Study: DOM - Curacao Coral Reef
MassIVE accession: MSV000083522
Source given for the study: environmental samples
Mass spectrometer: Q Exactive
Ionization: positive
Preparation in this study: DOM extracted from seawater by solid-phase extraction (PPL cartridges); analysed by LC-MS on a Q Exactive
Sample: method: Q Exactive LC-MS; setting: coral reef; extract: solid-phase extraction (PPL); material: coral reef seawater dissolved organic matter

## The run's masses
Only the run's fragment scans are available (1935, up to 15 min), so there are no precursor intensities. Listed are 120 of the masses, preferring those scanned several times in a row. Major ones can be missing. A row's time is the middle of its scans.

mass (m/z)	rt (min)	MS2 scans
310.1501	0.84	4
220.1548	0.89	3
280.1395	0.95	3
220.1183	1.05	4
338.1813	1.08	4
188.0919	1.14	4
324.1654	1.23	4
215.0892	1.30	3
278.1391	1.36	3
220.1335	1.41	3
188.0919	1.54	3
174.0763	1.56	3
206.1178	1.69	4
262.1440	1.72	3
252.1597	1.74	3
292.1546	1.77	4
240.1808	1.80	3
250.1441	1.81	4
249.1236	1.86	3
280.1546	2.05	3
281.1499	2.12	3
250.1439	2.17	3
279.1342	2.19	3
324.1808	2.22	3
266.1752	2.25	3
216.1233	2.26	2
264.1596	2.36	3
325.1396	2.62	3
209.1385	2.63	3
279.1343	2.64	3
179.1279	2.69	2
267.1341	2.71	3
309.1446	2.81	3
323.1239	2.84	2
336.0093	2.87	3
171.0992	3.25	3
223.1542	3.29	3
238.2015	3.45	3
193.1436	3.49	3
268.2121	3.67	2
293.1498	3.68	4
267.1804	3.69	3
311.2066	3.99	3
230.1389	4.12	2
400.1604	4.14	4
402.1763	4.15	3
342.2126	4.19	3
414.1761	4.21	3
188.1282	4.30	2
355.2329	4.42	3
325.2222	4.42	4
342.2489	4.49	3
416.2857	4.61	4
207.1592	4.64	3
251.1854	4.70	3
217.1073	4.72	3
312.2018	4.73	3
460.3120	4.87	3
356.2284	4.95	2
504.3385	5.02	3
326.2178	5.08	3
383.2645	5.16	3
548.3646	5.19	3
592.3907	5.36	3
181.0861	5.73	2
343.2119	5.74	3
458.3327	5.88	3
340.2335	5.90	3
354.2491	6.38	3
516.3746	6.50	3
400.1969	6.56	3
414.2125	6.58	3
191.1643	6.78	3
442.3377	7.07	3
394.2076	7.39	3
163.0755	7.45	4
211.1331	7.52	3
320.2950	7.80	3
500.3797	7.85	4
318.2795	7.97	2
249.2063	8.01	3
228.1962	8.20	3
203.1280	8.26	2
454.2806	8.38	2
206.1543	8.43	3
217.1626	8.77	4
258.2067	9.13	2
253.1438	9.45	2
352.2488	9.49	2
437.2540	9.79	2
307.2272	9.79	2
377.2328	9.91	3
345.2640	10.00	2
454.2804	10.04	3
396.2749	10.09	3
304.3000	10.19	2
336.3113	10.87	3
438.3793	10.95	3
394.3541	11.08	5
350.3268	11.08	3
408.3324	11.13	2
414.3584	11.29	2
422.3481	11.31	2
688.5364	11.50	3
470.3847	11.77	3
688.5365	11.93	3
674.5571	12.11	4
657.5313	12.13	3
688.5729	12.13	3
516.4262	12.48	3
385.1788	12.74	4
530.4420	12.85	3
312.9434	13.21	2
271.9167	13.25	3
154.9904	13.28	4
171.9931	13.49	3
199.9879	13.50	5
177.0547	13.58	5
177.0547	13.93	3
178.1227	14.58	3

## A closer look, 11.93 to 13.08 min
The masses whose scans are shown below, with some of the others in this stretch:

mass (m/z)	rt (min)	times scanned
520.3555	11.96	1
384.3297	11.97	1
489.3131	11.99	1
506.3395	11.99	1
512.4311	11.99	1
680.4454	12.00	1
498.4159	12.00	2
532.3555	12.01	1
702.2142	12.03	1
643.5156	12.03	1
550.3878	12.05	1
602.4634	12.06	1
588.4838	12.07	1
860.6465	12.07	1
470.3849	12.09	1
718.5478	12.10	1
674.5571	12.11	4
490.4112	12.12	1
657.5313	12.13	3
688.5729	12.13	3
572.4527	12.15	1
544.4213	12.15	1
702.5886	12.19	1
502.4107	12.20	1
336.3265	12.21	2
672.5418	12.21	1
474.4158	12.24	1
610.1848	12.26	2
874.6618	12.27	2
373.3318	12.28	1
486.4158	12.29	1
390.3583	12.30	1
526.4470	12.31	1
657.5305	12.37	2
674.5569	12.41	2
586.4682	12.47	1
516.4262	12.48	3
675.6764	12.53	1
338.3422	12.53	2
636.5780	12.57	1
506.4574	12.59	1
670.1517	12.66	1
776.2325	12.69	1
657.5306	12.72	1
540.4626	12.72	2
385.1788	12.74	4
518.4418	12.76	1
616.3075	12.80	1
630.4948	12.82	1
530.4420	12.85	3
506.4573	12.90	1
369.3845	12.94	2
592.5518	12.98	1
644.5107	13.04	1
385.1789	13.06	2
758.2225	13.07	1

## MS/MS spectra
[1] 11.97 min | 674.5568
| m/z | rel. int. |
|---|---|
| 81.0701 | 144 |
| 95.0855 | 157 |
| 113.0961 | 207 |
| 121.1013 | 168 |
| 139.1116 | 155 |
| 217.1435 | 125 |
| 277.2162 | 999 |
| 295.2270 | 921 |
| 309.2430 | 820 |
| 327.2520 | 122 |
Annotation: Ion formula C38H76NO8+; adduct and structure open.
Peaks:
81.0701 = C6H9+
95.0855 = C7H11+
113.0961 = C7H13O+
121.1013 = C9H13+
139.1116 = C9H15O+
217.1435 = C11H21O4+
277.2162 = C18H29O2+
295.2270 = C18H31O3+
309.2430 = C19H33O3+

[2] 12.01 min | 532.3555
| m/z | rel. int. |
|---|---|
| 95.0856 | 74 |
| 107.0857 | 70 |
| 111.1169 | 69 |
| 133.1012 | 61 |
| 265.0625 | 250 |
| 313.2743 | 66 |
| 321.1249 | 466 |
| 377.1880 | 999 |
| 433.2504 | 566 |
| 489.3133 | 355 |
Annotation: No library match. Tentative formulas, best first: C31H51NO4P+, score 0.28. Low-mass fragments fit 133.1012 C10H13+, 111.1169 C8H15+, 107.0857 C8H11+, 95.0856 C7H11+.

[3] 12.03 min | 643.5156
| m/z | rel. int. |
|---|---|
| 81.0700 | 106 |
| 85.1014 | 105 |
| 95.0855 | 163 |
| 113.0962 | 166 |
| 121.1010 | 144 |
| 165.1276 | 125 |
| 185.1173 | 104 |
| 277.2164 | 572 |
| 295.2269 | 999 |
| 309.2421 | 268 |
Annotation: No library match. Tentative formulas, best first: C37H71O8+, score 0.82. The first would be C37H70O8 as [M+H]+. Assuming C37H71O8+: fragment formulas: 309.2421 C19H33O3+, 295.2269 C18H31O3+, 277.2164 C18H29O2+, 185.1173 C10H17O3+, 165.1276 C11H17O+, 121.1010 C9H13+, 113.0962 C7H13O+, 95.0855 C7H11+, 85.1014 C6H13+, 81.0700 C6H9+.

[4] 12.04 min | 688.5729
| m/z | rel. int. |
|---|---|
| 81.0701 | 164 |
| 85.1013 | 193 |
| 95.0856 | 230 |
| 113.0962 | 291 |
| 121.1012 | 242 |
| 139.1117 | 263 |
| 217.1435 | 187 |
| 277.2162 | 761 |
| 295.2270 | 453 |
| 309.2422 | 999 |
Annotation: Formula only (level 4): ion C39H78NO8+; adduct uncertain.
Peaks:
81.0701 = C6H9+
85.1013 = C6H13+
95.0856 = C7H11+
113.0962 = C7H13O+
121.1012 = C9H13+
139.1117 = C9H15O+
217.1435 = C11H21O4+
277.2162 = C18H29O2+
295.2270 = C18H31O3+
309.2422 = C19H33O3+

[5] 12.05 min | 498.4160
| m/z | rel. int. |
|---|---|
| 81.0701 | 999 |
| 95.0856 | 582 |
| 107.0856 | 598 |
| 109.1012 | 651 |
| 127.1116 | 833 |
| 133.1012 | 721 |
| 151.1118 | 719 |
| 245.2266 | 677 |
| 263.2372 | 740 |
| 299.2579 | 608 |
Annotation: Likely formula C29H52O5 ([M+NH4]+, ion C29H56NO5+).
Peaks:
81.0701 = C6H9+
95.0856 = C7H11+
107.0856 = C8H11+
109.1012 = C8H13+
127.1116 = C8H15O+
133.1012 = C10H13+
151.1118 = C10H15O+
245.2266 = C18H29+
263.2372 = C18H31O+
299.2579 = C18H35O3+ (loss of C11H21NO2)

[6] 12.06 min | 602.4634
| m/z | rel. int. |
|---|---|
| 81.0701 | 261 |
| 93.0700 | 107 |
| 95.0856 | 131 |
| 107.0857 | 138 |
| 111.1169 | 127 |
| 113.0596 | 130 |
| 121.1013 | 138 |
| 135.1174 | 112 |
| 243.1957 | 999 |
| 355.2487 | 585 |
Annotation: Ion formula probably C33H64NO8+.
Peaks:
81.0701 = C6H9+
93.0700 = C7H9+
95.0856 = C7H11+
107.0857 = C8H11+
111.1169 = C8H15+
113.0596 = C6H9O2+
121.1013 = C9H13+
135.1174 = C10H15+
243.1957 = C14H27O3+
355.2487 = C20H35O5+
Ranked candidates for C33H60O8 [M+NH4]+:
PM-Toxin A, CCCCCC(O)CC(=O)CCCCCC(O)CC(=O)CCCCCC(O)CC(=O)CCCCCC(O)CC(C)=O (0.13)
not listed (0.87)

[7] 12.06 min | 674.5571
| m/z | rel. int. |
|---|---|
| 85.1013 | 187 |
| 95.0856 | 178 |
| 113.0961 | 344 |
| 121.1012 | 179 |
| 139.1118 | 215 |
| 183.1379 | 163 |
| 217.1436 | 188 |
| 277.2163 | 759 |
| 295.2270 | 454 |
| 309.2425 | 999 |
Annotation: Ion formula C38H76NO8+; adduct and structure open.
Peaks:
85.1013 = C6H13+
95.0856 = C7H11+
113.0961 = C7H13O+
121.1012 = C9H13+
139.1118 = C9H15O+
183.1379 = C11H19O2+
217.1436 = C11H21O4+
277.2163 = C18H29O2+
295.2270 = C18H31O3+
309.2425 = C19H33O3+

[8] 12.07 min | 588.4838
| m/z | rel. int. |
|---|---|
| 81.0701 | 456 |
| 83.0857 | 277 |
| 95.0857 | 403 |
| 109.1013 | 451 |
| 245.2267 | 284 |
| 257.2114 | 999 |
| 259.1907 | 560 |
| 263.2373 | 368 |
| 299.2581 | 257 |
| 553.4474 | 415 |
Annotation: Ion formula probably C33H66NO7+.
Peaks:
81.0701 = C6H9+
83.0857 = C6H11+
95.0857 = C7H11+
109.1013 = C8H13+
245.2267 = C18H29+
257.2114 = C15H29O3+
259.1907 = C14H27O4+
263.2373 = C18H31O+
299.2581 = C18H35O3+
553.4474 = C33H61O6+ (loss of H2O + NH3)

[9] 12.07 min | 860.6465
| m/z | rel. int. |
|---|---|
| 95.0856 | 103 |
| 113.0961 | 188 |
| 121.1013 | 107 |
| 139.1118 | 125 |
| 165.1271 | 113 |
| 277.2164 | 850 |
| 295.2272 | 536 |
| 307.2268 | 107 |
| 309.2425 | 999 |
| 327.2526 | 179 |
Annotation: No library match. Formula: undetermined. Low-mass fragments fit 165.1271 C11H17O+, 139.1118 C9H15O+, 121.1013 C9H13+, 113.0961 C7H13O+, 95.0856 C7H11+.

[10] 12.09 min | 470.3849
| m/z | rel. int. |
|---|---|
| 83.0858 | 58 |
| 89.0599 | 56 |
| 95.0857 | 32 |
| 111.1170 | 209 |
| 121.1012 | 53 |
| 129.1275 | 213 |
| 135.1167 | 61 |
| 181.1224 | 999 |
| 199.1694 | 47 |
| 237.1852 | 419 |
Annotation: Ion formula C27H52NO5+; adduct and structure open.
Peaks:
83.0858 = C6H11+
111.1170 = C8H15+
121.1012 = C9H13+
129.1275 = C8H17O+
135.1167 = C10H15+
181.1224 = C11H17O2+
199.1694 = C12H23O2+
237.1852 = C15H25O2+

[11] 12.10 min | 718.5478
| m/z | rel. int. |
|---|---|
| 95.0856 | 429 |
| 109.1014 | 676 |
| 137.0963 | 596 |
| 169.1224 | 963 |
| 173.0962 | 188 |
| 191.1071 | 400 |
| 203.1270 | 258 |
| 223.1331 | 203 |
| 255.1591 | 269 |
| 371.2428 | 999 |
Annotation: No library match. Tentative formulas, best first: C39H76NO10+, score 0.79. Assuming C39H76NO10+: assigned product ions: 371.2428 C20H35O6+, 255.1591 C14H23O4+, 223.1331 C13H19O3+, 203.1270 C10H19O4+, 191.1071 C12H15O2+, 173.0962 C12H13O+, 169.1224 C10H17O2+, 137.0963 C9H13O+, 109.1014 C8H13+, 95.0856 C7H11+.

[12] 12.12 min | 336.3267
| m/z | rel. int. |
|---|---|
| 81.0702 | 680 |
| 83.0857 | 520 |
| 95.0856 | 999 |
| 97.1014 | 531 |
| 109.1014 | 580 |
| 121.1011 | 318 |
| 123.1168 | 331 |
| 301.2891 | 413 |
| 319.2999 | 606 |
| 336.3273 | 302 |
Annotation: Likely formula C22H41NO ([M+H]+, ion C22H42NO+).
Peaks:
81.0702 = C6H9+
83.0857 = C6H11+
95.0856 = C7H11+
97.1014 = C7H13+
109.1014 = C8H13+
121.1011 = C9H13+
123.1168 = C9H15+
301.2891 = C22H37+ (loss of H2O + NH3)
319.2999 = C22H39O+ (loss of NH3)
336.3273 = precursor

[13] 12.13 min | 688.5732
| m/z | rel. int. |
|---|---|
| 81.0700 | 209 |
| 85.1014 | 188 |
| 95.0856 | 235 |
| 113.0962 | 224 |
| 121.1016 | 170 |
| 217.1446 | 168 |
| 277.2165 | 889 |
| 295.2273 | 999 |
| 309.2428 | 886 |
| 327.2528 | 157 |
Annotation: The ion is best explained as C39H78NO8+.
Peaks:
81.0700 = C6H9+
85.1014 = C6H13+
95.0856 = C7H11+
113.0962 = C7H13O+
121.1016 = C9H13+
277.2165 = C18H29O2+
295.2273 = C18H31O3+
309.2428 = C19H33O3+
327.2528 = C19H35O4+

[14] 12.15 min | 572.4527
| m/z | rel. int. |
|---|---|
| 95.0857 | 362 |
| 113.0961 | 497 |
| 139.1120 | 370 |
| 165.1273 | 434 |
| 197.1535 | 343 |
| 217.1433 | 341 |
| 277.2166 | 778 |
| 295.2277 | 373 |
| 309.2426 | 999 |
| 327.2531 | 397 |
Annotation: Ion formula probably C32H62NO7+.
Peaks:
95.0857 = C7H11+
113.0961 = C7H13O+
139.1120 = C9H15O+
165.1273 = C11H17O+
197.1535 = C12H21O2+
217.1433 = C11H21O4+
277.2166 = C18H29O2+
295.2277 = C18H31O3+
309.2426 = C19H33O3+
327.2531 = C19H35O4+

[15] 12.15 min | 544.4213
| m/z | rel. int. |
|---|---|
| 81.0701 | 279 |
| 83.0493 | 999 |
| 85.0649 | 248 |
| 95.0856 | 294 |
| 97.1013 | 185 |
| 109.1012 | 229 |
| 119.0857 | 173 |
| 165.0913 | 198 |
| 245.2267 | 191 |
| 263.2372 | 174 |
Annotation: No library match. Tentative formulas, best first: C30H58NO7+, score 0.87. Assuming C30H58NO7+: fragment formulas: 263.2372 C18H31O+, 245.2267 C18H29+, 165.0913 C10H13O2+, 119.0857 C9H11+, 109.1012 C8H13+, 97.1013 C7H13+, 95.0856 C7H11+, 85.0649 C5H9O+, 83.0493 C5H7O+, 81.0701 C6H9+.

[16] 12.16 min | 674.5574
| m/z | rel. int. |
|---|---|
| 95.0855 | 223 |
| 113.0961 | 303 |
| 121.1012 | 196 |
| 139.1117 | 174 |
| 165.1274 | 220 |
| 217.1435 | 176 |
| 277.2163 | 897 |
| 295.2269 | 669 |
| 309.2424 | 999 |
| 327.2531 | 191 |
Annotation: Ion formula C38H76NO8+; adduct and structure open.
Peaks:
95.0855 = C7H11+
113.0961 = C7H13O+
121.1012 = C9H13+
139.1117 = C9H15O+
165.1274 = C11H17O+
217.1435 = C11H21O4+
277.2163 = C18H29O2+
295.2269 = C18H31O3+
309.2424 = C19H33O3+
327.2531 = C19H35O4+

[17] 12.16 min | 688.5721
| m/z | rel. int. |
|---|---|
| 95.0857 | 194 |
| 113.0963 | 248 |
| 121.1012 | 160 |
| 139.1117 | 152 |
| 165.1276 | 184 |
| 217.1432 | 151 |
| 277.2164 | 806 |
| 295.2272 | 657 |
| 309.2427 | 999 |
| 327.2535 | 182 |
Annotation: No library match. Tentative formulas, best first: C39H78NO8+, score 0.88. Assuming C39H78NO8+: assigned product ions: 327.2535 C19H35O4+, 309.2427 C19H33O3+, 295.2272 C18H31O3+, 277.2164 C18H29O2+, 217.1432 C11H21O4+, 165.1276 C11H17O+, 139.1117 C9H15O+, 121.1012 C9H13+, 113.0963 C7H13O+, 95.0857 C7H11+.

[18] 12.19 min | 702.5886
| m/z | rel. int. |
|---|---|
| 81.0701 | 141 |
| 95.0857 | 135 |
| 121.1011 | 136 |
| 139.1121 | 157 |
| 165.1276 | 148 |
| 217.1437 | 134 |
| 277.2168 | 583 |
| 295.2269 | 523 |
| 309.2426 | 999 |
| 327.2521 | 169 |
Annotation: Precursor ion composition C40H80NO8+; no structure assigned.
Peaks:
81.0701 = C6H9+
95.0857 = C7H11+
121.1011 = C9H13+
139.1121 = C9H15O+
165.1276 = C11H17O+
217.1437 = C11H21O4+
277.2168 = C18H29O2+
295.2269 = C18H31O3+
309.2426 = C19H33O3+

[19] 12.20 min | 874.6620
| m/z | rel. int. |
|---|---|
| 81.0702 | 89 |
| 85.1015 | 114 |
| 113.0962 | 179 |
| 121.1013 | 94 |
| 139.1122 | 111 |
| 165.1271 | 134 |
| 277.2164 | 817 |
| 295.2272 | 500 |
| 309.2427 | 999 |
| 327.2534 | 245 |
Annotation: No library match. Formula: undetermined. Low-mass fragments fit 165.1271 C11H17O+, 139.1122 C9H15O+, 121.1013 C9H13+, 113.0962 C7H13O+, 85.1015 C6H13+, 81.0702 C6H9+.

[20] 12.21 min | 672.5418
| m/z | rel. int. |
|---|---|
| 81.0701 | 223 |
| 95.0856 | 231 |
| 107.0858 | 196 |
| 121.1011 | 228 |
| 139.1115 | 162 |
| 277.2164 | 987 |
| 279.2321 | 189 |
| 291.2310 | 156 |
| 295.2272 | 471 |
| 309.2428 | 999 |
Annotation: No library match. Tentative formulas, best first: C38H74NO8+, score 0.88. The first would be C38H73NO8 as [M+H]+. Assuming C38H74NO8+: peaks explained: 309.2428 C19H33O3+, 295.2272 C18H31O3+, 291.2310 C19H31O2+, 279.2321 C18H31O2+, 277.2164 C18H29O2+, 139.1115 C9H15O+, 121.1011 C9H13+, 107.0858 C8H11+, 95.0856 C7H11+, 81.0701 C6H9+.

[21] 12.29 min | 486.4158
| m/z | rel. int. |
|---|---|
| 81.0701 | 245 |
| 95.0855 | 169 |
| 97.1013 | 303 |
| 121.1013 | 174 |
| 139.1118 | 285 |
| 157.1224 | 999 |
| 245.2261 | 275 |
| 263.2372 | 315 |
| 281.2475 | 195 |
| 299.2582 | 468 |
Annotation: Ion formula probably C28H56NO5+.
Peaks:
81.0701 = C6H9+
95.0855 = C7H11+
97.1013 = C7H13+
121.1013 = C9H13+
139.1118 = C9H15O+
157.1224 = C9H17O2+
245.2261 = C18H29+
263.2372 = C18H31O+
281.2475 = C18H33O2+
299.2582 = C18H35O3+ (loss of C10H21NO2)

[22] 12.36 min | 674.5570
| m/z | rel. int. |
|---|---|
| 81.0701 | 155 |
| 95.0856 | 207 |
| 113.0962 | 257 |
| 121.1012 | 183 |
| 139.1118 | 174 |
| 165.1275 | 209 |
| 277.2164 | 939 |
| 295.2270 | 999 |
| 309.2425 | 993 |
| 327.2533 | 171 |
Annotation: Ion formula C38H76NO8+; adduct and structure open.
Peaks:
81.0701 = C6H9+
95.0856 = C7H11+
113.0962 = C7H13O+
121.1012 = C9H13+
139.1118 = C9H15O+
165.1275 = C11H17O+
277.2164 = C18H29O2+
295.2270 = C18H31O3+
309.2425 = C19H33O3+
327.2533 = C19H35O4+

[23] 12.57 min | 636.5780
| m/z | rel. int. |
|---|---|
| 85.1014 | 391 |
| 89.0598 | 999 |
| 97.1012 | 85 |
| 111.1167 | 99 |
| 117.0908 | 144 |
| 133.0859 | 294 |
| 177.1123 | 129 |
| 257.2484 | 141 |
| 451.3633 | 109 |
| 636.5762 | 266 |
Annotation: [M+NH4]+ of C36H74O7; a weak lead is CCCCCCCCCCCCCCCCCCOCCOCCOCCOCCOCCOCCOCCCCCC or something close to it. Class: Organooxygen compounds.
Peaks:
85.1014 = C6H13+
97.1012 = C7H13+
111.1167 = C8H15+
117.0908 = C6H13O2+
257.2484 = C16H33O2+
451.3633 = C24H51O7+ (loss of C12H27N)
636.5762 = precursor

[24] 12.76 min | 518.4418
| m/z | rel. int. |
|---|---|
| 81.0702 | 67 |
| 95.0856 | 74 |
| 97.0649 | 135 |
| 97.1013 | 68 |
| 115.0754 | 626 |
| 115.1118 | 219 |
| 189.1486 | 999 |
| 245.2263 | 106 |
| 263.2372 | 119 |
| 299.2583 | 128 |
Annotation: Likely formula C29H56O6 ([M+NH4]+, ion C29H60NO6+). Class: Fatty Acyls.
Peaks:
81.0702 = C6H9+
95.0856 = C7H11+
97.0649 = C6H9O+
97.1013 = C7H13+
115.0754 = C6H11O2+
115.1118 = C7H15O+
189.1486 = C10H21O3+
245.2263 = C18H29+
263.2372 = C18H31O+
299.2583 = C18H35O3+

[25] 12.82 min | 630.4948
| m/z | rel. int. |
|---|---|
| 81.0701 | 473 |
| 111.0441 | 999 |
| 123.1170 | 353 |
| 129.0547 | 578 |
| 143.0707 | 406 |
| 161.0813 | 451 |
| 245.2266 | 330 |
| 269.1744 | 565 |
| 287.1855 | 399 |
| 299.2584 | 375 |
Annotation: Ion formula probably C35H68NO8+.
Peaks:
81.0701 = C6H9+
111.0441 = C6H7O2+
123.1170 = C9H15+
129.0547 = C6H9O3+
143.0707 = C7H11O3+
161.0813 = C7H13O4+
245.2266 = C18H29+
269.1744 = C15H25O4+
287.1855 = C15H27O5+
299.2584 = C18H35O3+
Ranked candidates for C35H64O8 [M+NH4]+:
Annopentocin A, CCCCCCCCCCCCC(O)C(O)CCC(O)C1CCC(CC(O)CCCCCC(O)CC2=CC(C)OC2=O)O1 (0.18)
Annomuricin B, CCCCCCCCCCCCC(O)C1CCC(C(O)CCCC(O)C(O)CCCCCC(O)CC2=CC(C)OC2=O)O1 (0.09)
CCCCCCCCCCCCC(O)C1CCC(C(O)CCCCC(O)CCCCCC(O)CC2=CC(C)(O)OC2=O)O1 (0.04)
not listed (0.69)

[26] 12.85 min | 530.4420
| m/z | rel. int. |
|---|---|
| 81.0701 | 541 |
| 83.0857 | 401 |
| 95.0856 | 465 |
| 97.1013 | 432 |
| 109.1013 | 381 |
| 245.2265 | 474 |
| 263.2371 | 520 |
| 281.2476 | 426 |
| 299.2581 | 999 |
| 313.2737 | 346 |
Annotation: Likely formula C30H56O6 ([M+NH4]+, ion C30H60NO6+).
Peaks:
81.0701 = C6H9+
83.0857 = C6H11+
95.0856 = C7H11+
97.1013 = C7H13+
109.1013 = C8H13+
245.2265 = C18H29+
263.2371 = C18H31O+
281.2476 = C18H33O2+
299.2581 = C18H35O3+
313.2737 = C19H37O3+

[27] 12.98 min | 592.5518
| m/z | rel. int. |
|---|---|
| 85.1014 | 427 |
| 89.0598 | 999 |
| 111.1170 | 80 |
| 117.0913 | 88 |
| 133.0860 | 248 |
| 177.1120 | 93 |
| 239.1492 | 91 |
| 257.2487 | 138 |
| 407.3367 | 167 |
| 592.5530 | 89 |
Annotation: Likely formula C34H70O6 ([M+NH4]+, ion C34H74NO6+).
Peaks:
85.1014 = C6H13+
111.1170 = C8H15+
117.0913 = C6H13O2+
239.1492 = C10H23O6+
407.3367 = C22H47O6+ (loss of C12H27N)
592.5530 = precursor
Ranked candidates for C34H70O6 [M+NH4]+:
CCCCCCCCCCCCOCCOCCOCCOCCOCCOCCCCCCCCCCCC (0.49)
not listed (0.51)

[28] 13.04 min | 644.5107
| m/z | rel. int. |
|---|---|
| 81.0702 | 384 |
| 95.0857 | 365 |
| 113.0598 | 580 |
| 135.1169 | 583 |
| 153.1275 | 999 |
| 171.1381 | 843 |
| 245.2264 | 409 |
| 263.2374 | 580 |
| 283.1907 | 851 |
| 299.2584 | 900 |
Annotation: Ion formula probably C36H70NO8+.
Peaks:
81.0702 = C6H9+
95.0857 = C7H11+
113.0598 = C6H9O2+
135.1169 = C10H15+
153.1275 = C10H17O+
171.1381 = C10H19O2+
245.2264 = C18H29+
263.2374 = C18H31O+
283.1907 = C16H27O4+
299.2584 = C18H35O3+

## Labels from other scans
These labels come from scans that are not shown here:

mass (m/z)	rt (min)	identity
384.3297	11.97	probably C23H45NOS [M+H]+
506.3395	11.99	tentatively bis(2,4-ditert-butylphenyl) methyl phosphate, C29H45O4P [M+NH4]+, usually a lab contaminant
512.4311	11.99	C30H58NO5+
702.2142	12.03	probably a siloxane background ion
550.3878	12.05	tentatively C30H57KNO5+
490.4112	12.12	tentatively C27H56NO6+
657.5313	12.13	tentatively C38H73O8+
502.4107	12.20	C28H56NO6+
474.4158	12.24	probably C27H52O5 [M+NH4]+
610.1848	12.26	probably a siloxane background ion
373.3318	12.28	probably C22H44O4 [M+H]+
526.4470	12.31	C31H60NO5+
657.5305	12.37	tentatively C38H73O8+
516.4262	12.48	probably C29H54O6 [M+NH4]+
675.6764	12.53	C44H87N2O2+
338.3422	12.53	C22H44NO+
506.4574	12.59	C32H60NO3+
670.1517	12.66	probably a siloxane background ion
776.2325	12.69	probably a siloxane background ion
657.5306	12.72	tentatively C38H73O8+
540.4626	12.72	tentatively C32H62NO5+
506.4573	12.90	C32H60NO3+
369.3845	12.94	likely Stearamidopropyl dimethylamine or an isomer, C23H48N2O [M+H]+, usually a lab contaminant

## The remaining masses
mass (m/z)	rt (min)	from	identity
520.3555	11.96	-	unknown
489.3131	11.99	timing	probably [M+H]+ of the molecule that gives 506.3395 (tentatively bis(2,4-ditert-butylphenyl) methyl phosphate), usually a lab contaminant
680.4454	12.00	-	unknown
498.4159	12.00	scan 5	probably C29H52O5 [M+NH4]+
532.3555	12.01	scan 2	unknown
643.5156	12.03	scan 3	unknown
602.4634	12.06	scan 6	tentatively C33H64NO8+
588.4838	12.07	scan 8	tentatively C33H66NO7+
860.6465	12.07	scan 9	unknown
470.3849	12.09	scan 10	C27H52NO5+
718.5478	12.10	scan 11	unknown
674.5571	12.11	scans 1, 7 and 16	C38H76NO8+
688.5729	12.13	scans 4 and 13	C39H78NO8+
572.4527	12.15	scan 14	tentatively C32H62NO7+
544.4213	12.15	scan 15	unknown
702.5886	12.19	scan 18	C40H80NO8+
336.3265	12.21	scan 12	probably C22H41NO [M+H]+
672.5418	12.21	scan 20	unknown
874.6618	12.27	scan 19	unknown
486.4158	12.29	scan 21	tentatively C28H56NO5+
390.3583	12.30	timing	probably [M+NH4]+ of the molecule that gives 373.3318 (C22H44O4)
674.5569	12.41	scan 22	C38H76NO8+
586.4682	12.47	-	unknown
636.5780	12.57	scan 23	tentatively CCCCCCCCCCCCCCCCCCOCCOCCOCCOCCOCCOCCOCCCCCC or an isomer, C36H74O7 [M+NH4]+, usually a lab contaminant
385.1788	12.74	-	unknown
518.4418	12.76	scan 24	probably C29H56O6 [M+NH4]+
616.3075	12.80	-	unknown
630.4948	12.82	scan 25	tentatively C35H68NO8+
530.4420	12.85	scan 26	probably C30H56O6 [M+NH4]+
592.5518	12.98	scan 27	probably C34H70O6 [M+NH4]+
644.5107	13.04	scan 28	tentatively C36H70NO8+
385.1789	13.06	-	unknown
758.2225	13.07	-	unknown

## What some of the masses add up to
- At 11.99 min, 2 masses probably come from one molecule, tentatively bis(2,4-ditert-butylphenyl) methyl phosphate (C29H45O4P), usually a lab contaminant: 506.3395 [M+NH4]+ and 489.3131 [M+H]+.
- At 12.28 min, 2 masses probably come from one molecule, C22H44O4: 373.3318 [M+H]+ and 390.3583 [M+NH4]+.